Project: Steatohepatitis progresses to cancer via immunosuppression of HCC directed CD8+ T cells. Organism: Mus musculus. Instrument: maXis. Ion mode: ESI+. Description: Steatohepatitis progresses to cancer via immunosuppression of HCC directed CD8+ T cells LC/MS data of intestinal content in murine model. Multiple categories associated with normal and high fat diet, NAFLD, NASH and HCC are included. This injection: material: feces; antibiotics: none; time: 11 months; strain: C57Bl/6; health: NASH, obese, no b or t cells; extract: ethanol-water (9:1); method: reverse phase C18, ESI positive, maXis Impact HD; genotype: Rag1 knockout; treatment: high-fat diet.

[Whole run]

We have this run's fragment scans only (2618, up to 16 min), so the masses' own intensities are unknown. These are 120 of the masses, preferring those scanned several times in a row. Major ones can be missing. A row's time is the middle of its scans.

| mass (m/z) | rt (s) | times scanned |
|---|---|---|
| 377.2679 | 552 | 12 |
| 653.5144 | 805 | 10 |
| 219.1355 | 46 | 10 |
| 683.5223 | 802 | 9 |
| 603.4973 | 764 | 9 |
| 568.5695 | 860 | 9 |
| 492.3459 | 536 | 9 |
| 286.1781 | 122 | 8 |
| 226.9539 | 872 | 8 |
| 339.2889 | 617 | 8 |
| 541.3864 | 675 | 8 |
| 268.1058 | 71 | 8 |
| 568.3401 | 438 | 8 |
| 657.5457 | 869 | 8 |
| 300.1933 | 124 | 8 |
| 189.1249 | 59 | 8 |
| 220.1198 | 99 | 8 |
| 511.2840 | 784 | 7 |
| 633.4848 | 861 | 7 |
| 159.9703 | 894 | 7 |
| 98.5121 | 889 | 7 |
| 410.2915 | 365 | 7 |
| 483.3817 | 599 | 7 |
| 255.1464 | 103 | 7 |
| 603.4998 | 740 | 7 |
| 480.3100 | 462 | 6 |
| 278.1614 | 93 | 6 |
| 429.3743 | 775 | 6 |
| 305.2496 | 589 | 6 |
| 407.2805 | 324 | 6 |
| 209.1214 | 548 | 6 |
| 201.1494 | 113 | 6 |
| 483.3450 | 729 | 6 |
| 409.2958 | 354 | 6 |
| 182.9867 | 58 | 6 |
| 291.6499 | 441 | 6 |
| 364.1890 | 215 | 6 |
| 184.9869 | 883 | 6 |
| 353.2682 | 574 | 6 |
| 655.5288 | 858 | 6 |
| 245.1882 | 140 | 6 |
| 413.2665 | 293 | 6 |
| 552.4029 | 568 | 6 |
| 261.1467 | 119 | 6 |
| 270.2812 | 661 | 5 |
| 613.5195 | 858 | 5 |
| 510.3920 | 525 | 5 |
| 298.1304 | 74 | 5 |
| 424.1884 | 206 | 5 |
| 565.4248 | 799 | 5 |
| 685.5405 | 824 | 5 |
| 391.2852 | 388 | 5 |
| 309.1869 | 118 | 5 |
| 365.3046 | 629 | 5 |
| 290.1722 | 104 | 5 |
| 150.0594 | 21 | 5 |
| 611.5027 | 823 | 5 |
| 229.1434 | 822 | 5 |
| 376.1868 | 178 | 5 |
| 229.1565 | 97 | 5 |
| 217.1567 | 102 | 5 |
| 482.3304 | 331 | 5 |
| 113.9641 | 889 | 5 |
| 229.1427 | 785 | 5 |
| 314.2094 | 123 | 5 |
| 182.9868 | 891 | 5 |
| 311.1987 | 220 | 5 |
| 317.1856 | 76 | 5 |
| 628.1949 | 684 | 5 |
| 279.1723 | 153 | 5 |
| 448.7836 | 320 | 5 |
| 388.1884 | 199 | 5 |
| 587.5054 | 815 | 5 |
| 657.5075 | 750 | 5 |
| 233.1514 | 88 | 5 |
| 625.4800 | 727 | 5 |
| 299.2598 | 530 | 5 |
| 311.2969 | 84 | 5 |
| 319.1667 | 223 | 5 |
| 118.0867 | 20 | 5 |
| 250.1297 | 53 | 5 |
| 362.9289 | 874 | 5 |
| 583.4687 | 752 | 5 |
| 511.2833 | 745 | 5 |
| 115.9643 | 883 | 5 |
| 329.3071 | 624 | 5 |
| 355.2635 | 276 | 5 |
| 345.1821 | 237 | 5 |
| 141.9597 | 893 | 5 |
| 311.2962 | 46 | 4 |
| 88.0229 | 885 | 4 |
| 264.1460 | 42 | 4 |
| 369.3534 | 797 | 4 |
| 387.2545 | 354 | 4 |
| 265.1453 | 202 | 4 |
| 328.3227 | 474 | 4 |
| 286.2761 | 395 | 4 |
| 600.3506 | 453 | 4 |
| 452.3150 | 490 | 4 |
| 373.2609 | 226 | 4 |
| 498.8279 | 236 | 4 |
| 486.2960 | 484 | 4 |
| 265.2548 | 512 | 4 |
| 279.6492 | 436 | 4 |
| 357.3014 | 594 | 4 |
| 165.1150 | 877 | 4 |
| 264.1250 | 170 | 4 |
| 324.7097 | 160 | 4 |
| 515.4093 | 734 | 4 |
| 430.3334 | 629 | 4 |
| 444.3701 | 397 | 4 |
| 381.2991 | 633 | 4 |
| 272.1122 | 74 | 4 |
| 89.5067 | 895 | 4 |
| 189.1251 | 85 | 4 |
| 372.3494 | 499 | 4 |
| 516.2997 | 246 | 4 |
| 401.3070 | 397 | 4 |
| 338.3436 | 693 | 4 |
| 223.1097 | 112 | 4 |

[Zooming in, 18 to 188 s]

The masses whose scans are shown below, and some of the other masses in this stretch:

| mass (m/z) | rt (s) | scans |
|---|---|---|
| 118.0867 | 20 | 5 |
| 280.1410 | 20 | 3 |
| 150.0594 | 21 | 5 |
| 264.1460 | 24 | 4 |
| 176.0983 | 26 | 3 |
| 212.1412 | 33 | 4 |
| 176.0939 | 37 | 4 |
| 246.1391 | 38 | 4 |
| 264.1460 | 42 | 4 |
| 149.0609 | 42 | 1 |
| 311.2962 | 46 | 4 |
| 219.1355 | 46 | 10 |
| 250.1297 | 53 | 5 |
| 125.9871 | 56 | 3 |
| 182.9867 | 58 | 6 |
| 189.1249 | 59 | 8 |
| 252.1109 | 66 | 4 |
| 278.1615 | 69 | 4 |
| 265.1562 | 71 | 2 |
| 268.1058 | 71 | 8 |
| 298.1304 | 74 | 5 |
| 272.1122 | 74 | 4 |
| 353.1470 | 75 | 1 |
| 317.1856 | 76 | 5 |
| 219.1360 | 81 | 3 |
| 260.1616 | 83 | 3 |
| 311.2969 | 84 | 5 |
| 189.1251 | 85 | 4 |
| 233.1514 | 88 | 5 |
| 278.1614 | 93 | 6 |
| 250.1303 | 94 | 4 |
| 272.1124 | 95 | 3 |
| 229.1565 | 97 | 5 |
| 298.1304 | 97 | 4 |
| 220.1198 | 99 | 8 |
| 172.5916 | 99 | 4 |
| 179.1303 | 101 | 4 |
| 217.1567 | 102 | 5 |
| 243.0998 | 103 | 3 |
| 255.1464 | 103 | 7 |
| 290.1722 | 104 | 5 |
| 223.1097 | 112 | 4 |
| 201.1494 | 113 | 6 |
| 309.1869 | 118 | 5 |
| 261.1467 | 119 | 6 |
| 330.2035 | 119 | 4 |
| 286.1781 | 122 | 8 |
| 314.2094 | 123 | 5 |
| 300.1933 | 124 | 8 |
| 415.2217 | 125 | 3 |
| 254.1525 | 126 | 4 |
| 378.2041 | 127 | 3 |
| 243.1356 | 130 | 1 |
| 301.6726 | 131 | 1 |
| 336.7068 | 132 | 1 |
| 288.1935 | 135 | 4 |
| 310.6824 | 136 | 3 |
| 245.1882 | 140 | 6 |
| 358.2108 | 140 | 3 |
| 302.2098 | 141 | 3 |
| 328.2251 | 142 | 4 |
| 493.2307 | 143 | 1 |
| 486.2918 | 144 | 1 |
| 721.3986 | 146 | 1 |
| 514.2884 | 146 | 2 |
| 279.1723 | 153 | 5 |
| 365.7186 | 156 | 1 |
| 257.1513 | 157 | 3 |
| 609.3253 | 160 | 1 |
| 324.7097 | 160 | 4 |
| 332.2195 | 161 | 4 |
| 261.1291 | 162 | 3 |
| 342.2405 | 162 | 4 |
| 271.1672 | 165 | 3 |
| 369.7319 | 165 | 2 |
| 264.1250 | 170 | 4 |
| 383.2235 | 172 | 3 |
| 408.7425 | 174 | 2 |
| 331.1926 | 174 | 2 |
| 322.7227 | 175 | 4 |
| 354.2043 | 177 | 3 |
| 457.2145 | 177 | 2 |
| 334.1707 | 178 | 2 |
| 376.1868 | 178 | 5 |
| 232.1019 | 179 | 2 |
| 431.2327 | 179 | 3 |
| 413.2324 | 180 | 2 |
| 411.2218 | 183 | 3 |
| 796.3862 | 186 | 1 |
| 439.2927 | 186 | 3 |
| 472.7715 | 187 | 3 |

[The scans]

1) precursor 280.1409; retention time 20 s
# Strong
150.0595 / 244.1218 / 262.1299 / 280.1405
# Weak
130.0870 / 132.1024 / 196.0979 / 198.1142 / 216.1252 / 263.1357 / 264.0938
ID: Likely formula C11H21NO7 ([M+H]+, ion C11H22NO7+). Likely class: Carboxylic acids and derivatives.
Structure candidates for C11H21NO7 [M+H]+, most likely first: 23% N-(1-Deoxy-1-fructosyl)valine, CC(C)C(NCC1(O)OC(CO)C(O)C1O)C(=O)O | 12% CC(C)C(NCC(=O)C(O)C(O)C(O)CO)C(=O)O | 9% N-(1-deoxy-fructopyranos-1-yl)-valine betaine, CC(C)C(NCC1(O)OCC(O)C(O)C1O)C(=O)O | 7% CC(C)C(NC(C=O)C(O)C(O)C(O)CO)C(=O)O | 49% other
Assigned peaks: 130.0870 = C6H12NO2+ loss of C5H10O5 | 132.1024 = C6H14NO2+ loss of C5H8O5 | 196.0979 = C10H14NO3+ | 216.1252 = C10H18NO4+ loss of CH2O2 + H2O | 262.1299 = C11H20NO6+ loss of H2O | 280.1405 = C11H22NO7+ precursor

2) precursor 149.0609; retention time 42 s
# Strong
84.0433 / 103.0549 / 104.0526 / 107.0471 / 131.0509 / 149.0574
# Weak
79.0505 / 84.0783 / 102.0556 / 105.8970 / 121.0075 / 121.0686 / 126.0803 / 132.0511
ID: Likely formula C9H8O2 ([M+H]+, ion C9H9O2+).

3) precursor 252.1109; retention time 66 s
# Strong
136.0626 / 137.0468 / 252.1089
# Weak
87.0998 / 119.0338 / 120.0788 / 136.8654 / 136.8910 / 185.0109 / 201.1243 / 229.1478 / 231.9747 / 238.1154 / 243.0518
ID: Likely formula C10H13N5O3 ([M+H]+, ion C10H14N5O3+). Likely class: Imidazopyrimidines.
Structure candidates for C10H13N5O3 [M+H]+, most likely first: 7% Deoxyadenosine, Nc1ncnc2c1ncn2C1CC(O)C(CO)O1 | 7% cordycepin, Nc1ncnc2c1ncn2C1OC(CO)CC1O | 6% Oxetanocin A, Nc1ncnc2c1ncn2C1OC(CO)C1CO | 5% 5'-deoxyadenosine, CC1OC(n2cnc3c(N)ncnc32)C(O)C1O | 75% other
Assigned peaks: 136.0626 = C5H6N5+ loss of C5H8O3 | 137.0468 = C5H5N4O+ loss of C5H9NO2 | 252.1089 = C10H14N5O3+ precursor

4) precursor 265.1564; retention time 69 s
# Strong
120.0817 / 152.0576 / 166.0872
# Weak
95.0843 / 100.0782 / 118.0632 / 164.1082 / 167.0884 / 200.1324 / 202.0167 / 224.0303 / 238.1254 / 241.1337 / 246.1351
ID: Likely formula C14H20N2O3 ([M+H]+, ion C14H21N2O3+). Likely class: Carboxylic acids and derivatives.
Assigned peaks: 120.0817 = C8H10N+ loss of C6H11NO3 | 166.0872 = C9H12NO2+ loss of C5H9NO

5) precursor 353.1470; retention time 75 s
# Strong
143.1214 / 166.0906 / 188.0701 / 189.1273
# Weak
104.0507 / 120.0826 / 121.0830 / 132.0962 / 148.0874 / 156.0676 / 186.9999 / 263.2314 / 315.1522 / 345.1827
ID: The ion is C18H22N2NaO4+. Another ion of the same compound would help confirm this.
Assigned peaks: 104.0507 = C7H6N+

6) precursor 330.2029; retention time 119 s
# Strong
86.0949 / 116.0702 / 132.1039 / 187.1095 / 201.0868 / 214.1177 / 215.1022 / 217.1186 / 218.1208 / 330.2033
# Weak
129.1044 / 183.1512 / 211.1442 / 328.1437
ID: Likely formula C15H27N3O5 ([M+H]+, ion C15H28N3O5+).
Structure candidates for C15H27N3O5 [M+H]+, most likely first: 20% Ile-Pro-Thr, CCC(C)C(N)C(=O)N1CCCC1C(=O)NC(C(=O)O)C(C)O | 6% Leu-Pro-Thr, CC(C)CC(N)C(=O)N1CCCC1C(=O)NC(C(=O)O)C(C)O | 3% Ile-Thr-Pro, CCC(C)C(N)C(=O)NC(C(=O)N1CCCC1C(=O)O)C(C)O | 71% other
Assigned peaks: 116.0702 = C5H10NO2+ | 183.1512 = C10H19N2O+ loss of C5H9NO4 | 187.1095 = C8H15N2O3+ loss of C7H13NO2 | 201.0868 = C8H13N2O4+ loss of C7H15NO | 211.1442 = C11H19N2O2+ loss of C4H9NO3 | 215.1022 = C9H15N2O4+ loss of C6H13NO | 217.1186 = C9H17N2O4+ loss of C6H11NO | 330.2033 = C15H28N3O5+ precursor

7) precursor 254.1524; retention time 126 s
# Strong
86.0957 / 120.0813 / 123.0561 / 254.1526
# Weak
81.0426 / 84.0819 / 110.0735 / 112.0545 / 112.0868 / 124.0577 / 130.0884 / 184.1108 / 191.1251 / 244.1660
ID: Likely formula C12H19N3O3 ([M+H]+, ion C12H20N3O3+). Likely class: Carboxylic acids and derivatives.
Assigned peaks: 84.0819 = C5H10N+ loss of C7H10N2O3 | 86.0957 = C5H12N+ loss of C7H8N2O3 | 112.0868 = C5H10N3+ loss of C7H10O3 | 120.0813 = C8H10N+ loss of C4H10N2O3 | 123.0561 = C6H7N2O+ loss of C6H13NO2 | 254.1526 = C12H20N3O3+ precursor

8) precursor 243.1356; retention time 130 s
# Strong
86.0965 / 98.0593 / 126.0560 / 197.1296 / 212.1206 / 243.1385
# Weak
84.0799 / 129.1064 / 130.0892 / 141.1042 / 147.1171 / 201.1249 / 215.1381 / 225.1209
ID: The ion is C11H19N2O4+. Likely class: Carboxylic acids and derivatives.
Structure candidates for C11H18N2O4 [M+H]+, most likely first: 6% CC(C)C(NC(=O)C1CCCN1C=O)C(=O)O (in silico) | 4% CC(C)C(NC=O)C(=O)N1CCCC1C(=O)O | 3% Pyroglutamylleucine, CC(C)CC(NC(=O)C1CCC(=O)N1)C(=O)O | 87% other
Assigned peaks: 84.0799 = C5H10N+ loss of C6H9NO4 | 86.0965 = C5H12N+ loss of C6H7NO4 | 98.0593 = C5H8NO+ loss of C6H11NO3 | 126.0560 = C6H8NO2+ loss of C5H11NO2 | 141.1042 = C7H13N2O+ loss of C4H6O3 | 197.1296 = C10H17N2O2+ loss of CH2O2 | 201.1249 = C9H17N2O3+ loss of C2H2O

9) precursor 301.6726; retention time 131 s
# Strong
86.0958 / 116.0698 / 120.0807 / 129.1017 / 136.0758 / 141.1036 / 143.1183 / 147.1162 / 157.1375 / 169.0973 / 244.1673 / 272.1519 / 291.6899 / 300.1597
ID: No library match. No formula scored well. Small ions: 86.0958 C5H12N+.

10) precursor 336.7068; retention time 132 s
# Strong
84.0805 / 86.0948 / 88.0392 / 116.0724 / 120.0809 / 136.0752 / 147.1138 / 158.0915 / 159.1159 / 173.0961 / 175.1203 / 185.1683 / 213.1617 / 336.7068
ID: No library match. No formula scored well. Small ions: 120.0809 C8H10N+, 116.0724 C5H10NO2+, 88.0392 C3H6NO2+, 84.0805 C5H10N+.

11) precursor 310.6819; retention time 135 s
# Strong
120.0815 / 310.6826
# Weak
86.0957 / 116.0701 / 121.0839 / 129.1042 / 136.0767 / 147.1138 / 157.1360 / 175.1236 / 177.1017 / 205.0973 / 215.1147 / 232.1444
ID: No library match. No formula scored well. Small ions: 86.0957 C5H12N+.

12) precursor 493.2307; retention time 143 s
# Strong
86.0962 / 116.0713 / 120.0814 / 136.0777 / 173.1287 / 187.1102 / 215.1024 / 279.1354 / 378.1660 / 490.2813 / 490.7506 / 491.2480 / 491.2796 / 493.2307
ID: Likely formula C23H32N4O8 ([M+H]+, ion C23H33N4O8+).
Assigned peaks: 86.0962 = C5H12N+ | 116.0713 = C5H10NO2+ | 120.0814 = C8H10N+ | 173.1287 = C8H17N2O2+ | 215.1024 = C9H15N2O4+ | 279.1354 = C14H19N2O4+ | 378.1660 = C18H24N3O6+ loss of C5H9NO2 | 493.2307 = C23H33N4O8+ precursor

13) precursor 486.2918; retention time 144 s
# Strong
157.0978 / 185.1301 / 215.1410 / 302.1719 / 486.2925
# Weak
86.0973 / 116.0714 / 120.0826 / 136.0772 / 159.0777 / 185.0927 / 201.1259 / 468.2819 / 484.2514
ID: Likely formula C22H39N5O7 ([M+H]+, ion C22H40N5O7+). Likely class: Polypeptides.
Structure candidates for C22H39N5O7 [M+H]+, most likely first: 9% CC(C)CC(N)C(=O)NC(C)C(=O)NC(CO)C(=O)N1CCCC1C(=O)NC(C(=O)O)C(C)C (in silico) | 3% CC(C)CC(NC(=O)C(C)N)C(=O)NC(CO)C(=O)N1CCCC1C(=O)NC(C(=O)O)C(C)C (in silico) | 88% other
Assigned peaks: 86.0973 = C5H12N+ | 116.0714 = C5H10NO2+ | 120.0826 = C8H10N+ | 136.0772 = C8H10NO+ | 157.0978 = C7H13N2O2+ | 159.0777 = C6H11N2O3+ | 185.0927 = C8H13N2O3+ | 185.1301 = C9H17N2O2+ | 201.1259 = C9H17N2O3+ | 215.1410 = C10H19N2O3+ | 302.1719 = C13H24N3O5+ loss of C9H16N2O2 | 468.2819 = C22H38N5O6+ loss of H2O | 486.2925 = C22H40N5O7+ precursor

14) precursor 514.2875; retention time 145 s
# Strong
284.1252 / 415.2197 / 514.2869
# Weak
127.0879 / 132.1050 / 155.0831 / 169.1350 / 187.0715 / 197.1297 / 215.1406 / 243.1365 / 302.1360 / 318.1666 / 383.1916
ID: Likely formula C23H39N5O8 ([M+H]+, ion C23H40N5O8+).
Assigned peaks: 127.0879 = C6H11N2O+ | 155.0831 = C7H11N2O2+ | 169.1350 = C9H17N2O+ | 187.0715 = C7H11N2O4+ | 197.1297 = C10H17N2O2+ | 215.1406 = C10H19N2O3+ | 243.1365 = C11H19N2O4+ | 284.1252 = C12H18N3O5+ | 302.1360 = C12H20N3O6+ | 318.1666 = C13H24N3O6+ loss of C10H16N2O2 | 383.1916 = C17H27N4O6+ loss of C6H13NO2 | 415.2197 = C18H31N4O7+ loss of C5H9NO | 514.2869 = C23H40N5O8+ precursor

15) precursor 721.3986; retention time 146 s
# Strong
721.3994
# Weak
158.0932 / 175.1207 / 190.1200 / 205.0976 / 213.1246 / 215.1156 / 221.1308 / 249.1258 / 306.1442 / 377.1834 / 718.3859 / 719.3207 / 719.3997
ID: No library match. No formula scored well.

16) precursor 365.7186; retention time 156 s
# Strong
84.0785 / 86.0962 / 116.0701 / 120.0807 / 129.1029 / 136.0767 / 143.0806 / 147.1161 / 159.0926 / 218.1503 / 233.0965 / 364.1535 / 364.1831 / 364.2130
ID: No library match. No formula scored well. Small ions: 116.0701 C5H10NO2+, 86.0962 C5H12N+.

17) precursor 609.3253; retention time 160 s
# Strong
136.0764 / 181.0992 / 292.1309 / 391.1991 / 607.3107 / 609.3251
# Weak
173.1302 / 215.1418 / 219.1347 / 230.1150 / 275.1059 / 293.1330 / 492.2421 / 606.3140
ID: Likely formula C28H44N6O9 ([M+H]+, ion C28H45N6O9+). Likely class: Carboxylic acids and derivatives.
Structure candidates for C28H44N6O9 [M+H]+, most likely first: 9% CC(C)C(NC(=O)C(NC(=O)C(NC(=O)C(CCC(N)=O)NC(=O)C(N)Cc1ccc(O)cc1)C(C)C)C(C)O)C(=O)O (in silico) | 3% CC(C)C(NC(=O)C(CCC(N)=O)NC(=O)C(N)Cc1ccc(O)cc1)C(=O)NC(C(=O)NC(C(=O)O)C(C)O)C(C)C (in silico) | 88% other
Assigned peaks: 136.0764 = C8H10NO+ | 173.1302 = C8H17N2O2+ | 181.0992 = C9H13N2O2+ | 230.1150 = C9H16N3O4+ | 292.1309 = C14H18N3O4+ | 609.3251 = C28H45N6O9+ precursor

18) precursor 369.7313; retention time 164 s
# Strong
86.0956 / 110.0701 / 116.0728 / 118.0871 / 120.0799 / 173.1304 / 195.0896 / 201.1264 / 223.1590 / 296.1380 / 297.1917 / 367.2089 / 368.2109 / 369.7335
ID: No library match. No formula scored well. Small ions: 118.0871 C5H12NO2+, 86.0956 C5H12N+.

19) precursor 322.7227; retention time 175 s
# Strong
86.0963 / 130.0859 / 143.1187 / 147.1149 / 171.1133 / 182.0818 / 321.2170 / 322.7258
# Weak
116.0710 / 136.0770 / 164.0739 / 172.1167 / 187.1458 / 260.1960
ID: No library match. No formula scored well. Small ions: 116.0710 C5H10NO2+, 86.0963 C5H12N+.

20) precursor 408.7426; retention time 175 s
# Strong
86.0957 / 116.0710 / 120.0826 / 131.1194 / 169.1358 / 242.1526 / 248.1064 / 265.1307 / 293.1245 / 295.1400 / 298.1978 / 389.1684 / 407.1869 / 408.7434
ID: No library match. No formula scored well. Small ions: 131.1194 C6H15N2O+, 120.0826 C8H10N+, 116.0710 C5H10NO2+, 86.0957 C5H12N+.

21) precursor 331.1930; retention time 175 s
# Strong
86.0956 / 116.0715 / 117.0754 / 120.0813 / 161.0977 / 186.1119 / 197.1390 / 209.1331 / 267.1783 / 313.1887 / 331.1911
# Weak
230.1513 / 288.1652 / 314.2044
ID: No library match. No formula scored well. Mass differences fit CH2O2 + H2O to 267.1783. Small ions: 120.0813 C8H10N+, 116.0715 C5H10NO2+, 86.0956 C5H12N+.

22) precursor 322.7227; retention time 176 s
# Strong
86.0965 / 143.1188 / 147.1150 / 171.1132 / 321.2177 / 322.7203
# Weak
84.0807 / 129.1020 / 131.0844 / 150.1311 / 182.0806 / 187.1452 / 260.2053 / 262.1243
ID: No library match. No formula scored well. Small ions: 86.0965 C5H12N+, 84.0807 C5H10N+.

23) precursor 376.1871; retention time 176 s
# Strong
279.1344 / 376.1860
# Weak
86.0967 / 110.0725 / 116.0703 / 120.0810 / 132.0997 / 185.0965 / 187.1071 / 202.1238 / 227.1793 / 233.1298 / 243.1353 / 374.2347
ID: Likely formula C19H25N3O5 ([M+H]+, ion C19H26N3O5+). This scan alone may not settle the call.
Assigned peaks: 86.0967 = C5H12N+ | 110.0725 = C5H8N3+ | 116.0703 = C5H10NO2+ | 120.0810 = C8H10N+ | 185.0965 = C13H13O+ loss of C6H13N3O4 | 187.1071 = C8H15N2O3+ loss of C11H11NO2 | 202.1238 = C13H16NO+ loss of C6H10N2O4 | 227.1793 = C17H23+ loss of C2H3N3O5 | 233.1298 = C13H17N2O2+ loss of C6H9NO3 | 243.1353 = C11H19N2O4+ loss of C8H7NO | 279.1344 = C14H19N2O4+ loss of C5H7NO | 376.1860 = C19H26N3O5+ precursor

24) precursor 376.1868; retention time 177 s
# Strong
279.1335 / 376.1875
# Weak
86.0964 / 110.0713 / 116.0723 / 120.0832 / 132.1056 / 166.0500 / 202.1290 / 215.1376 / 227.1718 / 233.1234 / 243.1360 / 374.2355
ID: Likely formula C19H25N3O5 ([M+H]+, ion C19H26N3O5+). This scan alone may not settle the call.
Assigned peaks: 86.0964 = C5H12N+ | 110.0713 = C5H8N3+ | 116.0723 = C5H10NO2+ | 166.0500 = C8H8NO3+ | 243.1360 = C11H19N2O4+ loss of C8H7NO | 279.1335 = C14H19N2O4+ loss of C5H7NO | 376.1875 = C19H26N3O5+ precursor

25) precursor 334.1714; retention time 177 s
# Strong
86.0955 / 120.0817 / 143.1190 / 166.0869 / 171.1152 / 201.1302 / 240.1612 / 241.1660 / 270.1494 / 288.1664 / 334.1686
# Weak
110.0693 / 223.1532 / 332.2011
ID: Likely formula C15H27NO5S ([M+H]+, ion C15H28NO5S+). This scan alone may not settle the call.
Structure candidates for C15H27NO5S [M+H]+, most likely first: 12% CSCCC(NC(=O)CCCCCCCCC(=O)O)C(=O)O (in silico) | 88% other
Assigned peaks: 86.0955 = C5H12N+ | 120.0817 = C8H10N+ | 166.0869 = C9H12NO2+ | 201.1302 = C11H21OS+ loss of C4H7NO4 | 240.1612 = C13H22NO3+ loss of C2H6O2S | 288.1664 = C14H26NO3S+ loss of CH2O2 | 334.1686 = C15H28NO5S+ precursor

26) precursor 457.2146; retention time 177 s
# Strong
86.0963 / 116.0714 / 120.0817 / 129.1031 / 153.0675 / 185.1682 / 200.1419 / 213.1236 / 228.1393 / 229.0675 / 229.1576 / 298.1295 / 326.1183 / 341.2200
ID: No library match. No formula scored well. Small ions: 120.0817 C8H10N+, 116.0714 C5H10NO2+, 86.0963 C5H12N+.

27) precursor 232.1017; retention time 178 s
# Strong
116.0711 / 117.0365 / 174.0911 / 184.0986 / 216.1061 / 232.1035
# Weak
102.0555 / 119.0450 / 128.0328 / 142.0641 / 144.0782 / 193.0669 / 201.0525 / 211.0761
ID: Ion formula probably C10H18NO3S+.
Assigned peaks: 102.0555 = C4H8NO2+ loss of C6H10OS | 116.0711 = C5H10NO2+ loss of C5H8OS | 117.0365 = C5H9OS+ loss of C5H9NO2 | 184.0986 = C9H14NO3+ loss of CH4S | 232.1035 = C10H18NO3S+ precursor

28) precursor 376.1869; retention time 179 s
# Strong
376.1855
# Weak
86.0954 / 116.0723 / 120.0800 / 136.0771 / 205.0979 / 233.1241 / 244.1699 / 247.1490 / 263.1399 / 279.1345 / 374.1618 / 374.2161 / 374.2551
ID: Ion formula probably C19H26N3O5+. This scan alone may not settle the call.

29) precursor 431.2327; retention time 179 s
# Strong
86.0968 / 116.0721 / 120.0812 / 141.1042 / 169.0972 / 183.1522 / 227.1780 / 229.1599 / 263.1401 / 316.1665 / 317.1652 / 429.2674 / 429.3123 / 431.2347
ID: Likely formula C22H30N4O5 ([M+H]+, ion C22H31N4O5+). Likely class: Polypeptides. This scan alone may not settle the call.
Structure candidates for C22H30N4O5 [M+H]+, most likely first: 7% CC(N)C(=O)N1CCCC1C(=O)NC(Cc1ccccc1)C(=O)N1CCCC1C(=O)O (in silico) | 3% CC(NC(=O)C1CCCN1)C(=O)NC(Cc1ccccc1)C(=O)N1CCCC1C(=O)O (in silico) | 90% other
Assigned peaks: 86.0968 = C5H12N+ | 116.0721 = C5H10NO2+ | 120.0812 = C8H10N+ | 141.1042 = C7H13N2O+ | 169.0972 = C8H13N2O2+ | 227.1780 = C12H23N2O2+ | 229.1599 = C16H21O+ | 263.1401 = C14H19N2O3+ loss of C8H12N2O2 | 316.1665 = C17H22N3O3+ loss of C5H9NO2 | 317.1652 = C21H21N2O+ | 431.2347 = C22H31N4O5+ precursor

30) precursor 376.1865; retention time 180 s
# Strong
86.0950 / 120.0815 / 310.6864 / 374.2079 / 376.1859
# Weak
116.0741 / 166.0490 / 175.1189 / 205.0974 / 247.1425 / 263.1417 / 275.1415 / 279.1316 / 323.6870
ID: Ion formula probably C19H26N3O5+. This scan alone may not settle the call.

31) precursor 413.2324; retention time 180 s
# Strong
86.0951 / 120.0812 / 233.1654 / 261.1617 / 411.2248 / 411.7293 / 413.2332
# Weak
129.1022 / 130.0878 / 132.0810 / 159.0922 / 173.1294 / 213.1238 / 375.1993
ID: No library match. No formula scored well. Small ions: 132.0810 C9H10N+, 130.0878 C6H12NO2+, 120.0812 C8H10N+.

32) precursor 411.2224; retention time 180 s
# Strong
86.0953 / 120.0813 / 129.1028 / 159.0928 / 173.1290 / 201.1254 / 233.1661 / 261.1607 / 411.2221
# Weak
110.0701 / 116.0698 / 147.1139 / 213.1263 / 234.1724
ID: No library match. No formula scored well. Small ions: 120.0813 C8H10N+, 116.0698 C5H10NO2+.

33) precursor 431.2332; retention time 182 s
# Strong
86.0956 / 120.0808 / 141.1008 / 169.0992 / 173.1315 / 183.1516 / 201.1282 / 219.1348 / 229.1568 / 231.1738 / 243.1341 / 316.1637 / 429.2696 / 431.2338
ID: Likely formula C22H30N4O5 ([M+H]+, ion C22H31N4O5+). This scan alone may not settle the call.
Structure candidates for C22H30N4O5 [M+H]+, most likely first: 7% CC(N)C(=O)N1CCCC1C(=O)NC(Cc1ccccc1)C(=O)N1CCCC1C(=O)O (in silico) | 3% CC(NC(=O)C1CCCN1)C(=O)NC(Cc1ccccc1)C(=O)N1CCCC1C(=O)O (in silico) | 90% other
Assigned peaks: 86.0956 = C5H12N+ | 120.0808 = C8H10N+ | 169.0992 = C8H13N2O2+ | 201.1282 = C14H17O+ | 219.1348 = C9H19N2O4+ | 229.1568 = C11H21N2O3+ | 243.1341 = C11H19N2O4+ loss of C11H12N2O | 431.2338 = C22H31N4O5+ precursor

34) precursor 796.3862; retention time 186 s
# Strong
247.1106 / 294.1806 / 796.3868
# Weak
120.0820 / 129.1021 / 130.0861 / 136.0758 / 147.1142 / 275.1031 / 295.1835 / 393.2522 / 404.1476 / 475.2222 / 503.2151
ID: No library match. No formula scored well. Small ions: 120.0820 C8H10N+.

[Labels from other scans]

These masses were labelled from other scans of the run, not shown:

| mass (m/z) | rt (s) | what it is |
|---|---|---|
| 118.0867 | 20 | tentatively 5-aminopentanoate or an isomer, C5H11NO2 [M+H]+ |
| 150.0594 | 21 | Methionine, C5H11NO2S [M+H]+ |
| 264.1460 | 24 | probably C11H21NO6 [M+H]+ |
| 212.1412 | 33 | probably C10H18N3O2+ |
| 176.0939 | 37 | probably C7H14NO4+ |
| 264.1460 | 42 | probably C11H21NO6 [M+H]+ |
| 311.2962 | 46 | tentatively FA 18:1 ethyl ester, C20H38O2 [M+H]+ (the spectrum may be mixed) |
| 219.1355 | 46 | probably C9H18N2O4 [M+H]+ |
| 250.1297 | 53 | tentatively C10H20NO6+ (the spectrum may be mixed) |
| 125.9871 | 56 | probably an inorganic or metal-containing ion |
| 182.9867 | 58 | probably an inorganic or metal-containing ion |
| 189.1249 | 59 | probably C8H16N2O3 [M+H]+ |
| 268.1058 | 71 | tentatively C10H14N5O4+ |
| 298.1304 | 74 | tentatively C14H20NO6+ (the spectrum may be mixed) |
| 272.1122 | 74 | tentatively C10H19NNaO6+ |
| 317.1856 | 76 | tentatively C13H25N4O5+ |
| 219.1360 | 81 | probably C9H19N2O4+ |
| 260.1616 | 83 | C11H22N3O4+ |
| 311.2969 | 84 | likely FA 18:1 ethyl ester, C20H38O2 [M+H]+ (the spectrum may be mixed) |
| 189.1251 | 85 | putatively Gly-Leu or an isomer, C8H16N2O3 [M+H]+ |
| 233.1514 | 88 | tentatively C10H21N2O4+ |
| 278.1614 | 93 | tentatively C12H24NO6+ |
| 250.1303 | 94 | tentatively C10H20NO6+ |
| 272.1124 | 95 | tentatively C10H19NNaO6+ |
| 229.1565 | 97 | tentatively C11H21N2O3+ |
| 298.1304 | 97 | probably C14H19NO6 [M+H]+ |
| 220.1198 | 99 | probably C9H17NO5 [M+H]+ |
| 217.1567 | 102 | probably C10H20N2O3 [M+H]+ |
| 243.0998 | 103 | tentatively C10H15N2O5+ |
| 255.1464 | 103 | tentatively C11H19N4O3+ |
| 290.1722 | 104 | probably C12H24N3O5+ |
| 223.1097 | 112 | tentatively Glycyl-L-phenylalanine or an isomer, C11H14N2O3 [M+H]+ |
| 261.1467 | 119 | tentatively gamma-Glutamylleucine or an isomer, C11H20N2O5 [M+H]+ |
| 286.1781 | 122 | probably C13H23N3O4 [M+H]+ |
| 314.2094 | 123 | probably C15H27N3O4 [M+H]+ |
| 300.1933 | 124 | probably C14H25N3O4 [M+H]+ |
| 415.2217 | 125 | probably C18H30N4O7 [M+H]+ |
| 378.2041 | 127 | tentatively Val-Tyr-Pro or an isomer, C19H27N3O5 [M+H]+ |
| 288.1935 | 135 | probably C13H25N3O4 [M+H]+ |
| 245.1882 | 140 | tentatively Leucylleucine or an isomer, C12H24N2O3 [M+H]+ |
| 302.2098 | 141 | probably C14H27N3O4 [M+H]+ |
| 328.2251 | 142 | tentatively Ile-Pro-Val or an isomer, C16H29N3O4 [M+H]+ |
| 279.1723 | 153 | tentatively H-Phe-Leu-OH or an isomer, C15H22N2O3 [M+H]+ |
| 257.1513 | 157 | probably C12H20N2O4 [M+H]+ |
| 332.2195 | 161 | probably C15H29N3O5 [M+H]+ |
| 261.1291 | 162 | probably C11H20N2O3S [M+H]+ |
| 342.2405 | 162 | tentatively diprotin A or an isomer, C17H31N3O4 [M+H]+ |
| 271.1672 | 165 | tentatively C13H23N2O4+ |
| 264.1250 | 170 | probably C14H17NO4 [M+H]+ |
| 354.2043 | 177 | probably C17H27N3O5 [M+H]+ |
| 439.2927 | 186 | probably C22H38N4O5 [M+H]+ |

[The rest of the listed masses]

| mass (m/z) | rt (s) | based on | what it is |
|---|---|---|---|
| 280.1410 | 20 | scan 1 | probably C11H21NO7 [M+H]+ |
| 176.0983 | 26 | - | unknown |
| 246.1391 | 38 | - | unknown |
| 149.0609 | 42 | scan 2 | probably C9H8O2 [M+H]+ |
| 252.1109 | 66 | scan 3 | probably C10H13N5O3 [M+H]+ |
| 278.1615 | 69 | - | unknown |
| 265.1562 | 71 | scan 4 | probably C14H20N2O3 [M+H]+ |
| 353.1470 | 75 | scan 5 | probably C18H22N2NaO4+ |
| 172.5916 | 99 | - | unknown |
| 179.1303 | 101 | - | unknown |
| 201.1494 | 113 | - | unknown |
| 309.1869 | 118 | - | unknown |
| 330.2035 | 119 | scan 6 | probably C15H27N3O5 [M+H]+ |
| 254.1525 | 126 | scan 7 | probably C12H19N3O3 [M+H]+ |
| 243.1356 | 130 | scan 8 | C11H19N2O4+ |
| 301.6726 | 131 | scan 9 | unknown |
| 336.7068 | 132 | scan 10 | unknown |
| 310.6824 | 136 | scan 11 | unknown |
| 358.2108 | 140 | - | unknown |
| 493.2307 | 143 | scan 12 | probably C23H32N4O8 [M+H]+ |
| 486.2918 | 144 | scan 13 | probably C22H39N5O7 [M+H]+ |
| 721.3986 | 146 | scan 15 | unknown |
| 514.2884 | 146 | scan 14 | probably C23H39N5O8 [M+H]+ |
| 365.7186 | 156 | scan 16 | unknown |
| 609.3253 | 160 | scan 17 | probably C28H44N6O9 [M+H]+ |
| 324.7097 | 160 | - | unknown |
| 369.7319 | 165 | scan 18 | unknown |
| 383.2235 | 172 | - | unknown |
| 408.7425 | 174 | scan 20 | unknown |
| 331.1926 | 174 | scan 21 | unknown |
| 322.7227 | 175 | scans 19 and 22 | unknown |
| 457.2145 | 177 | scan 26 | unknown |
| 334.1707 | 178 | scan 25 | probably C15H27NO5S [M+H]+ |
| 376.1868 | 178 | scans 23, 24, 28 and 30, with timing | probably C19H25N3O5 [M+H]+, though it may just be [M+Na]+ of the molecule that gives 354.2043 (C17H27N3O5) |
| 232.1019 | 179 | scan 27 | tentatively C10H18NO3S+ |
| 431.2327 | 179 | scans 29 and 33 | probably C22H30N4O5 [M+H]+ |
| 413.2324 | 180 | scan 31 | unknown |
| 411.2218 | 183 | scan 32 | unknown |
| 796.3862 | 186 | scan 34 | unknown |
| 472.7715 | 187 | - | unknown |